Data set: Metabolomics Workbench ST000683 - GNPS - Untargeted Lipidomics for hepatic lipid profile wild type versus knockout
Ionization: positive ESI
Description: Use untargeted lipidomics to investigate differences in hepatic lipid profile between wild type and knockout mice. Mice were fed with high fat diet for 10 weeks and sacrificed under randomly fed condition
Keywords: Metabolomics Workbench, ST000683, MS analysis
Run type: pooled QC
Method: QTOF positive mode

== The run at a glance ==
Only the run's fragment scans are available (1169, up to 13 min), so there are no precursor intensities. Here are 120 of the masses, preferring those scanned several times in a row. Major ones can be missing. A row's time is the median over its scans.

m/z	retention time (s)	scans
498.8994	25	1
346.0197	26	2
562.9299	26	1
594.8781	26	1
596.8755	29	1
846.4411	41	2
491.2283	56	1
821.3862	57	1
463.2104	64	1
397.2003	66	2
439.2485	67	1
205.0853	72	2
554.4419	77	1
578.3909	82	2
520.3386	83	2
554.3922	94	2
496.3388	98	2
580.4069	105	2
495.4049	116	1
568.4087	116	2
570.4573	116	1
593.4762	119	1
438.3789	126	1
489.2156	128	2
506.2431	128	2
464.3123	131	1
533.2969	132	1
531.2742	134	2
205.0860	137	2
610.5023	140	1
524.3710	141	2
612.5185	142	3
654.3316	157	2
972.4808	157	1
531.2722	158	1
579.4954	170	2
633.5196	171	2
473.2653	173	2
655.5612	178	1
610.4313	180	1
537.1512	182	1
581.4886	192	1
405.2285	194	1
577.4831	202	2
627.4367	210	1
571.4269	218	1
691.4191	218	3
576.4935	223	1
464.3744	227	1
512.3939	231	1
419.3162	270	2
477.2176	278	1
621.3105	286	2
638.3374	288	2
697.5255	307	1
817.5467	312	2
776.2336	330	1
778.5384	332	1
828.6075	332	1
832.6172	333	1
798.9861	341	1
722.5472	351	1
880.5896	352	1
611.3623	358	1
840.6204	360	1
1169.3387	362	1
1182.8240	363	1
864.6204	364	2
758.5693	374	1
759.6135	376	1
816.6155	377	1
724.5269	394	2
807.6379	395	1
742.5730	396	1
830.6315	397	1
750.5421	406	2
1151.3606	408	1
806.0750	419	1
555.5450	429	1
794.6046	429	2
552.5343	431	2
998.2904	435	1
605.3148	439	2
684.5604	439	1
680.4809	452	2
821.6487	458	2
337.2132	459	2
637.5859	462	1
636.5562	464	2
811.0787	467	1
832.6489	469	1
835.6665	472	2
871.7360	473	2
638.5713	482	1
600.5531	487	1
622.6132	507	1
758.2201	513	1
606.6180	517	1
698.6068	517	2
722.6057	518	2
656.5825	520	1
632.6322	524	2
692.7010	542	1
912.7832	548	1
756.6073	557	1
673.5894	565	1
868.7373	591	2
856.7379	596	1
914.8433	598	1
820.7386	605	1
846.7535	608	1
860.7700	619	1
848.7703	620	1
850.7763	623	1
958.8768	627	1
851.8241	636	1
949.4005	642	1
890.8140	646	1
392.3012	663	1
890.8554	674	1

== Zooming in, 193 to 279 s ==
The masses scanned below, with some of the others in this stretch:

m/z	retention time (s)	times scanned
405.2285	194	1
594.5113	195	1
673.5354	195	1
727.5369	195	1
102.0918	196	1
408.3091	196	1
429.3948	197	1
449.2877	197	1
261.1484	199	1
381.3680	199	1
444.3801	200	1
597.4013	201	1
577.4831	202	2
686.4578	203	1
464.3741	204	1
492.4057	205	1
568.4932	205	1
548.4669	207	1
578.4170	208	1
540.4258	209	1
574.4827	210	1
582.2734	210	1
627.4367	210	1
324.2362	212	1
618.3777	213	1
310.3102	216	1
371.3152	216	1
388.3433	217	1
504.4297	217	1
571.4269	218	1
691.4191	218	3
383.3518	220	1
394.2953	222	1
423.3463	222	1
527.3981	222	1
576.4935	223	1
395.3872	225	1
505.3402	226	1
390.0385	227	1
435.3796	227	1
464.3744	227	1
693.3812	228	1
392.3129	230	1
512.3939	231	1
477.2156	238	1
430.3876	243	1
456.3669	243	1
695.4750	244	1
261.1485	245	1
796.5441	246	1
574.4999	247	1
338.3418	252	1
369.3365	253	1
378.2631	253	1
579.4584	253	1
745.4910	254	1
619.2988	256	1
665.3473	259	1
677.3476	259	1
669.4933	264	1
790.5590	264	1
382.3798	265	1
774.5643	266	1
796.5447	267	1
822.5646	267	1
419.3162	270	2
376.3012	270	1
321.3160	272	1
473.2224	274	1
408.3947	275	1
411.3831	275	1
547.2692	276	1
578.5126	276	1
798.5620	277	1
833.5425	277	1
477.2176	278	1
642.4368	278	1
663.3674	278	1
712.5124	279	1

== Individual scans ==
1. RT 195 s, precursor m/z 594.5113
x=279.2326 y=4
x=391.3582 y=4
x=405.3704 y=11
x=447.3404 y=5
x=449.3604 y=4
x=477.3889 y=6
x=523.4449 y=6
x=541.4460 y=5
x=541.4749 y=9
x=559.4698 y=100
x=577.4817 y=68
Likely formula C36H64O5 ([M+NH4]+, ion C36H68NO5+). (p = 0.85).
Peak assignments: m/z 279.2326 C18H31O2+; m/z 391.3582 C26H47O2+; m/z 405.3704 C27H49O2+; m/z 449.3604 C28H49O4+; m/z 559.4698 C36H63O4+; m/z 577.4817 C36H65O5+

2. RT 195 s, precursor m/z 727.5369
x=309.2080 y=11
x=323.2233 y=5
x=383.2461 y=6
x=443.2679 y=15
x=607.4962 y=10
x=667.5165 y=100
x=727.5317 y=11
Mass differences fit C2H4O2 to 667.5165. Ranked ion formulas (unconfirmed): C40H76N2O7P+, score 0.40.

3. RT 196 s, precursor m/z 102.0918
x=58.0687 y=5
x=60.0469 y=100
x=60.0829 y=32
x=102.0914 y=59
Tentative composition C5H12NO+.

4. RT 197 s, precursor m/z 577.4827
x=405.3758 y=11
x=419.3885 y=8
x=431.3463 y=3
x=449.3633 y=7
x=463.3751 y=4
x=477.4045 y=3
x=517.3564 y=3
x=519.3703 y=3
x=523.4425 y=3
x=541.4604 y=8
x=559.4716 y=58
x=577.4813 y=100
Tentative composition C36H65O5+. A better scan would help confirm this. (p = 0.78).
Candidates for C36H64O5 [M+H]+, with the chance of each: CC1CC(C)(C)C2CCC3(C)C(CCC4C5(C)CCC(C(C)C(O)CC(O)C(O)C(O)CO)C5CCC43C)C2(C)C1: 0.11; CCCCCCCCCCCC1CCC(C2CCC(CC(O)CCCCCCCCCCC3=CC(C)OC3=O)O2)O1: 0.08; COCC(O)CC1CCCC(C2CCC(C)C3C(O)C4C(C)C5(C)C(O)C(C(C)O)C(C)CC5(C)CC4(C)CC23)C1: 0.06; CCOC(O)CC1CCC(C2CCC(C)C3C(O)C4C(C)C5(C)C(O)C(C(C)O)C(C)CC5(C)CC4(C)CC23)CC1: 0.04; none of these: 0.71
Peak assignments: m/z 419.3885 C28H51O2+; m/z 449.3633 C28H49O4+; m/z 541.4604 C36H61O3+; m/z 559.4716 C36H63O4+; m/z 577.4813 C36H65O5+ (precursor)

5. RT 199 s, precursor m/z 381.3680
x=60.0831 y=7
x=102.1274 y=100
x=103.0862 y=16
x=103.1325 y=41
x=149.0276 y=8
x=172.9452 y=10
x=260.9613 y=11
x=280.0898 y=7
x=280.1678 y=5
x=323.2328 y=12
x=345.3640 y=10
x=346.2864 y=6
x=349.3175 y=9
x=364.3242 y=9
Small ions: 103.0862 C4H11N2O+, 102.1274 C6H16N+.

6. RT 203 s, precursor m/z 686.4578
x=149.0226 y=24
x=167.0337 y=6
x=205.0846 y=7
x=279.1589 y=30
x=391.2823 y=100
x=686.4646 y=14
Tentative composition C40H64NO8+. This ion alone may not settle the call. (p = 0.50).
Peak assignments: m/z 149.0226 C8H5O3+; m/z 167.0337 C8H7O4+; m/z 279.1589 C16H23O4+; m/z 391.2823 C24H39O4+; m/z 686.4646 C40H64NO8+ (precursor)

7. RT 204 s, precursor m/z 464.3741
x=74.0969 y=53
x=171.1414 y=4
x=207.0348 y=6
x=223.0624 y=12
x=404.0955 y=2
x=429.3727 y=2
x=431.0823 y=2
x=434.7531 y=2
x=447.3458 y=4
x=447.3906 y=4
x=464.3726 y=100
Ranked ion formulas (unconfirmed): C28H50NO4+, score 0.77. Assuming C28H50NO4+: peaks explained: 447.3458 C28H47O4+, 74.0969 C4H12N+.

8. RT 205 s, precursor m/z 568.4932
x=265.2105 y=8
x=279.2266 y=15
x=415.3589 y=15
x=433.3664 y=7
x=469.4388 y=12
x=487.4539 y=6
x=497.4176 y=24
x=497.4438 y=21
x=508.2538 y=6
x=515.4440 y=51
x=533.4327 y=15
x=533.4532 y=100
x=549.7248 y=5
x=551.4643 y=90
Tentative composition C34H66NO5+. The call may need more than this one scan. (p = 0.69).
Peak assignments: m/z 469.4388 C33H57O+; m/z 497.4176 C30H57O5+; m/z 515.4440 C34H59O3+; m/z 551.4643 C34H63O5+

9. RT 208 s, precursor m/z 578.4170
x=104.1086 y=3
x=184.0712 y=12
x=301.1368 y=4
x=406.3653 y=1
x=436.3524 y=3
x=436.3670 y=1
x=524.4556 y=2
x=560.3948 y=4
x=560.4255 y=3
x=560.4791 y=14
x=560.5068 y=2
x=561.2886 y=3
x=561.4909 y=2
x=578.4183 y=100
Tentative composition C30H61NO7P+.

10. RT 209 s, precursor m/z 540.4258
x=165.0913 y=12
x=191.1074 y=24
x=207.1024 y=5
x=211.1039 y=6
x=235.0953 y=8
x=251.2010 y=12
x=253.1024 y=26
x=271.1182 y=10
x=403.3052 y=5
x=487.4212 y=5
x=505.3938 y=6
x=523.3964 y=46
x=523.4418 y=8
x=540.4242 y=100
Tentative composition C31H58NO6+. (p = 0.69).
Peak assignments: m/z 165.0913 C10H13O2+; m/z 191.1074 C12H15O2+; m/z 207.1024 C12H15O3+; m/z 235.0953 C13H15O4+; m/z 251.2010 C16H27O2+; m/z 271.1182 C13H19O6+; m/z 403.3052 C22H43O6+; m/z 523.3964 C31H55O6+; m/z 540.4242 C31H58NO6+ (precursor)

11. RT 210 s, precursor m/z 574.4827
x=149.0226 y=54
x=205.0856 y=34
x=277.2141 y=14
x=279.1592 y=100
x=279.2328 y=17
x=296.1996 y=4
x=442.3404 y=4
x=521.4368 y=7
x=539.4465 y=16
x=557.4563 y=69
Tentative composition C36H64NO4+. (p = 0.65).
Peak assignments: m/z 149.0226 C8H5O3+; m/z 205.0856 C12H13O3+; m/z 279.1592 C16H23O4+; m/z 279.2328 C18H31O2+; m/z 296.1996 C20H26NO+; m/z 521.4368 C36H57O2+; m/z 539.4465 C36H59O3+; m/z 557.4563 C36H61O4+

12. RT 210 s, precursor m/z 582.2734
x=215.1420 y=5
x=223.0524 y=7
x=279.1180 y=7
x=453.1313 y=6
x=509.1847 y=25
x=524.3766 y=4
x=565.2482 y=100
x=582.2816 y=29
Tentative composition C29H46NO7P2+. (p = 0.59).
Peak assignments: m/z 215.1420 C15H19O+; m/z 223.0524 C11H12O3P+; m/z 279.1180 C22H15+; m/z 509.1847 C25H35O7P2+; m/z 565.2482 C29H43O7P2+

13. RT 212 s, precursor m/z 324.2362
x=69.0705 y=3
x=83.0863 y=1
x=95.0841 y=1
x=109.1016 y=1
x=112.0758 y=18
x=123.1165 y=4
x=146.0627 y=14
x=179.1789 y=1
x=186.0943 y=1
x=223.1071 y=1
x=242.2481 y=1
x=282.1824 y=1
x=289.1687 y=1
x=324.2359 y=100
Tentative composition C19H34NOS+. (p = 0.51).
Peak assignments: m/z 69.0705 C5H9+; m/z 83.0863 C6H11+; m/z 109.1016 C8H13+; m/z 112.0758 C6H10NO+; m/z 123.1165 C9H15+; m/z 146.0627 C6H12NOS+; m/z 179.1789 C13H23+; m/z 186.0943 C9H16NOS+; m/z 242.2481 C15H32NO+; m/z 324.2359 C19H34NOS+ (precursor)

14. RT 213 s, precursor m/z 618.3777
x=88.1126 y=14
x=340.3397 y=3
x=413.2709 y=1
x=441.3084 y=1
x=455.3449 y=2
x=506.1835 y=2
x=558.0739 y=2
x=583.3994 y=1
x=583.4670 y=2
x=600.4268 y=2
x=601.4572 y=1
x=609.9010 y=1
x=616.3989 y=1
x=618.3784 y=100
Small ions: 88.1126 C5H14N+.

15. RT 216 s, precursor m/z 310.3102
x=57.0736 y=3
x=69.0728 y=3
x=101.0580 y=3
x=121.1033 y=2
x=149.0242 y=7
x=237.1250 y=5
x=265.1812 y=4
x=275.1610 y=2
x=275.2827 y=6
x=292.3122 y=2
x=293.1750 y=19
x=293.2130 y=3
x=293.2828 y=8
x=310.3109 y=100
Tentative composition C20H40NO+.

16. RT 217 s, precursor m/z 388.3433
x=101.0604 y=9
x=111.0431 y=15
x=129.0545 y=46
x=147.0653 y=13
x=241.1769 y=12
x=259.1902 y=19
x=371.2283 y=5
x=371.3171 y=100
[M+NH4]+ of C22H42O4, probably Di(2-ethylhexyl) adipate, CCCCC(CC)COC(=O)CCCCC(=O)OCC(CC)CCCC. (p = 0.85). Likely class: Fatty Acyls.
Candidates for C22H42O4 [M+NH4]+, with the chance of each: Di(2-ethylhexyl) adipate, CCCCC(CC)COC(=O)CCCCC(=O)OCC(CC)CCCC: 0.85; Dioctyl adipate, CCCCCCCCOC(=O)CCCCC(=O)OCCCCCCCC: 0.07; none of these: 0.08
Peak assignments: m/z 101.0604 C5H9O2+; m/z 111.0431 C6H7O2+; m/z 129.0545 C6H9O3+; m/z 147.0653 C6H11O4+; m/z 259.1902 C14H27O4+ (*OC(=O)CCCCC(=O)OCC(CC)CCCC); m/z 371.3171 C22H43O4+

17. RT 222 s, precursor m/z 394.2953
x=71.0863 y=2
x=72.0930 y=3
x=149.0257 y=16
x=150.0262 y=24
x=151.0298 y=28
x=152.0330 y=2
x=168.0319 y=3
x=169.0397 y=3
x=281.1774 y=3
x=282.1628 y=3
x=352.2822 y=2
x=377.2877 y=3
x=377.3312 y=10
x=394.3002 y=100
Small ions: 71.0863 C5H11+.

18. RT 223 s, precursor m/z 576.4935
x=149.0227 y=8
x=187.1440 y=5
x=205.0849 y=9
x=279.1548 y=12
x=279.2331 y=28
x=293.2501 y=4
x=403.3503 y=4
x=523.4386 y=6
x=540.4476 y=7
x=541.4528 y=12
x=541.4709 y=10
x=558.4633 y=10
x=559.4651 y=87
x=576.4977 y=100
Ranked ion formulas (unconfirmed): C31H66N3O6+, score 0.13.

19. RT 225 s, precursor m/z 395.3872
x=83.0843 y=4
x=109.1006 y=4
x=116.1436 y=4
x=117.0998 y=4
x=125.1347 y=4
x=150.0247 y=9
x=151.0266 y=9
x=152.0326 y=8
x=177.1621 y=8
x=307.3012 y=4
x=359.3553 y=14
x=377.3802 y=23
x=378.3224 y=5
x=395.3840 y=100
Small ions: 116.1436 C7H18N+, 109.1006 C8H13+.

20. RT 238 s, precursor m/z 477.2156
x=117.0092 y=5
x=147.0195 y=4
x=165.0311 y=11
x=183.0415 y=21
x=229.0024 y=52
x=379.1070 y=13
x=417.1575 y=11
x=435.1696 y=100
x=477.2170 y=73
Tentative composition C22H39O7P2+. (p = 0.74).
Peak assignments: m/z 165.0311 C5H10O4P+; m/z 229.0024 C5H11O6P2+; m/z 379.1070 C15H25O7P2+; m/z 417.1575 C19H31O6P2+; m/z 435.1696 C19H33O7P2+; m/z 477.2170 C22H39O7P2+ (precursor)

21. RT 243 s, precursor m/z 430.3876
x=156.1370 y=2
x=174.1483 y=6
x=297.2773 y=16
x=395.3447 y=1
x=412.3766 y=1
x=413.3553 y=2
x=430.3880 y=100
Likely formula C25H51NO4 ([M+H]+, ion C25H52NO4+). (p = 0.96). Likely class: Fatty Acyls.
Candidates for C25H51NO4 [M+H]+, with the chance of each: CCCCCCCCCCCCCCCC(=O)OC(C)CN(CC(C)O)CC(C)O (in silico): 0.17; none of these: 0.83
Peak assignments: m/z 174.1483 C9H20NO2+; m/z 297.2773 C19H37O2+; m/z 412.3766 C25H50NO3+; m/z 430.3880 C25H52NO4+ (precursor)

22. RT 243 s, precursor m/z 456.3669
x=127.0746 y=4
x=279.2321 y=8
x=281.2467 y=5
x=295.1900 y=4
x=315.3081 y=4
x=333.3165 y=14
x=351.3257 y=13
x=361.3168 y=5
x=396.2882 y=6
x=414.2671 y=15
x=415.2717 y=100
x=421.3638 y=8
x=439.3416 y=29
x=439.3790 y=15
Composition C26H50NO5+; not identified further. A better scan would help confirm this. Some main peaks are unassigned, so the spectrum may be mixed.

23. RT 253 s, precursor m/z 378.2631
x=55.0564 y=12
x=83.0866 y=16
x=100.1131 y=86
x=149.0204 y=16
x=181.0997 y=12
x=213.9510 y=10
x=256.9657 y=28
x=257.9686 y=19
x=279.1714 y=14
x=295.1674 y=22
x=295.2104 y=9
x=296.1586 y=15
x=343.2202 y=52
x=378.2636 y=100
Tentative composition C22H36NO4+. A better scan would help confirm this.

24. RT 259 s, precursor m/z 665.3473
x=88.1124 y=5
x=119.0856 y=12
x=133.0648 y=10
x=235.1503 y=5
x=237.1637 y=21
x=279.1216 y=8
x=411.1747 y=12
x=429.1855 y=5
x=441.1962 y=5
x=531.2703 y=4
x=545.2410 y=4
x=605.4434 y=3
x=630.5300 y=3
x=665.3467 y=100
Small ions: 119.0856 C9H11+, 88.1124 C5H14N+.

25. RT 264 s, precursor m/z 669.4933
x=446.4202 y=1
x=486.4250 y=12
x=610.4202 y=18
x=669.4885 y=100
Mass differences fit C3H9N to 610.4202. Ranked ion formulas (unconfirmed): C35H71N2NaO6P+, score 0.19.

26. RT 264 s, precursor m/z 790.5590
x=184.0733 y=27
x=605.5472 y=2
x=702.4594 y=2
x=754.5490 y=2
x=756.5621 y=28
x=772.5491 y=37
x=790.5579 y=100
Tentative composition C42H81NO10P+. (p = 0.69).
Peak assignments: m/z 184.0733 C5H15NO4P+; m/z 605.5472 C39H73O4+; m/z 772.5491 C42H79NO9P+; m/z 790.5579 C42H81NO10P+ (precursor)

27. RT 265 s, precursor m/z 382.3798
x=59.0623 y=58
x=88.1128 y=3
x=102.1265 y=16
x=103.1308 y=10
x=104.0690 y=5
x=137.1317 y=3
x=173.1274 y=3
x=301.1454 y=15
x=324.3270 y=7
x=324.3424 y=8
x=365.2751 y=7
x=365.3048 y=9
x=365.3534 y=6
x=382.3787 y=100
Small ions: 137.1317 C10H17+, 88.1128 C5H14N+.

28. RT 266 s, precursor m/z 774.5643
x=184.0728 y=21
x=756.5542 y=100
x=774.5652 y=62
Likely the lipid PC 34:2;O (C42H80NO9P, [M+H]+). (p = 0.75).
Peak assignments: m/z 184.0728 C5H15NO4P+; m/z 756.5542 C42H79NO8P+; m/z 774.5652 C42H81NO9P+ (precursor)

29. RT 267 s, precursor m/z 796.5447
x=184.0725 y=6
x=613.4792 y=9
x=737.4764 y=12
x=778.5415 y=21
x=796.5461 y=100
Elutes with scan 28, and together they fit one molecule, C42H80NO9P, as [M+H]+ there and [M+Na]+ here. That would make the ion C42H80NNaO9P+.
Peak assignments: m/z 737.4764 C39H71NaO9P+; m/z 796.5461 C42H80NNaO9P+ (precursor)

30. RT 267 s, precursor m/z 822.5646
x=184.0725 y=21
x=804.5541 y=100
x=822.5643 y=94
Likely the lipid PC 38:6;O (C46H80NO9P, [M+H]+). (p = 0.83).
Peak assignments: m/z 184.0725 C5H15NO4P+; m/z 804.5541 C46H79NO8P+; m/z 822.5643 C46H81NO9P+ (precursor)

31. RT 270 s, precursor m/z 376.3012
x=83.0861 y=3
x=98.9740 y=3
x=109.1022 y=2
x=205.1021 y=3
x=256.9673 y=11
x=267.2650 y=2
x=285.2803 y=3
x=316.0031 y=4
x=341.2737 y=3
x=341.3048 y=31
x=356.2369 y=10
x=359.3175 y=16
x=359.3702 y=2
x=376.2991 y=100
Small ions: 83.0861 C6H11+.

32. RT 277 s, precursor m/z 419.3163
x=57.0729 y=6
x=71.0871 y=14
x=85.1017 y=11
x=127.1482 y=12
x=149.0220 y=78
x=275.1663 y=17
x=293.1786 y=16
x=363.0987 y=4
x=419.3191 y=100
Small ions: 127.1482 C9H19+, 85.1017 C6H13+.

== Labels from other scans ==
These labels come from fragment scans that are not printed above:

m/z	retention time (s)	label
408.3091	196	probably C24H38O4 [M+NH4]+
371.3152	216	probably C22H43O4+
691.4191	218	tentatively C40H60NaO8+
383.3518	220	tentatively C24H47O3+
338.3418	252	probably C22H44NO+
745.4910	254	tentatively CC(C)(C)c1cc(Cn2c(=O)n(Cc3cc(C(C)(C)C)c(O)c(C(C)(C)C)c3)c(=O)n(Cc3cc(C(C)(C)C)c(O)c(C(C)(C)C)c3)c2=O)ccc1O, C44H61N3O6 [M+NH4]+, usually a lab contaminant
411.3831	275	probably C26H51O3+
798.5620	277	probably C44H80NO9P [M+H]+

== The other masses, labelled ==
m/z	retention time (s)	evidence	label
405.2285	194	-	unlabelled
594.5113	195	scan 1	probably C36H64O5 [M+NH4]+
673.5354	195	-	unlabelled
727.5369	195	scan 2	unlabelled
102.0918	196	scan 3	tentatively C5H12NO+
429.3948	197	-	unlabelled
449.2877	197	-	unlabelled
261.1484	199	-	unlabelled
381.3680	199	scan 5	unlabelled
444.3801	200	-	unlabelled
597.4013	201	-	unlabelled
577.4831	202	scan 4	tentatively C36H65O5+
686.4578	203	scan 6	tentatively C40H64NO8+
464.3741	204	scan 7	unlabelled
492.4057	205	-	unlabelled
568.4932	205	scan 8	tentatively C34H66NO5+
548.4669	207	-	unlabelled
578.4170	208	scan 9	tentatively C30H61NO7P+
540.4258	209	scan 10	tentatively C31H58NO6+
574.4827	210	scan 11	tentatively C36H64NO4+
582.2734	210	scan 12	tentatively C29H46NO7P2+
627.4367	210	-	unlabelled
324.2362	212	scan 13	tentatively C19H34NOS+
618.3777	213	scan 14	unlabelled
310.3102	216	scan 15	tentatively C20H40NO+
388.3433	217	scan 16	likely Di(2-ethylhexyl) adipate, C22H42O4 [M+NH4]+, usually a lab contaminant
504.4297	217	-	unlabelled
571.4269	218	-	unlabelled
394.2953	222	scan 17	unlabelled
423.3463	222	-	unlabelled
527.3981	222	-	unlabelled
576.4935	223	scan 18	unlabelled
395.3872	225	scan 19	unlabelled
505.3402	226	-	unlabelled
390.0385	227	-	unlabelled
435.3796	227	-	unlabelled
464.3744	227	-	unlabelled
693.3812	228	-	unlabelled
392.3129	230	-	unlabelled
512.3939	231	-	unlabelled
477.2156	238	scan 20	tentatively C22H39O7P2+
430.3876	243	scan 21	probably C25H51NO4 [M+H]+
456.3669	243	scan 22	probably C26H50NO5+ (the spectrum may be mixed)
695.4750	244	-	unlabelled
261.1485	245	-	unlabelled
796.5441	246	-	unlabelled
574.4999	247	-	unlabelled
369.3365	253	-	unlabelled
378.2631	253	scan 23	tentatively C22H36NO4+
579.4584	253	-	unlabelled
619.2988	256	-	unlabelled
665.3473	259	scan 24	unlabelled
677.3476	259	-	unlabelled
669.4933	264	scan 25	unlabelled
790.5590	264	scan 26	tentatively C42H81NO10P+
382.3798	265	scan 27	unlabelled
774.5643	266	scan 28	likely PC 34:2;O, C42H80NO9P [M+H]+
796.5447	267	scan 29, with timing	probably [M+Na]+ of the molecule that gives 774.5643 (likely PC 34:2;O)
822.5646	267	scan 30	likely PC 38:6;O, C46H80NO9P [M+H]+
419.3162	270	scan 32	unlabelled
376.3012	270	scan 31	unlabelled
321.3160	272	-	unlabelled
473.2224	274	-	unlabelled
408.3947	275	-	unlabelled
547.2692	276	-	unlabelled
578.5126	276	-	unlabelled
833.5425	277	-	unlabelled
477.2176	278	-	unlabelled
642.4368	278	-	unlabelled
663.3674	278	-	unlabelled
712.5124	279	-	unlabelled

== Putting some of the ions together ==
- At 266 s, 2 masses probably come from one molecule, likely PC 34:2;O (C42H80NO9P): 774.5643 [M+H]+ and 796.5447 [M+Na]+.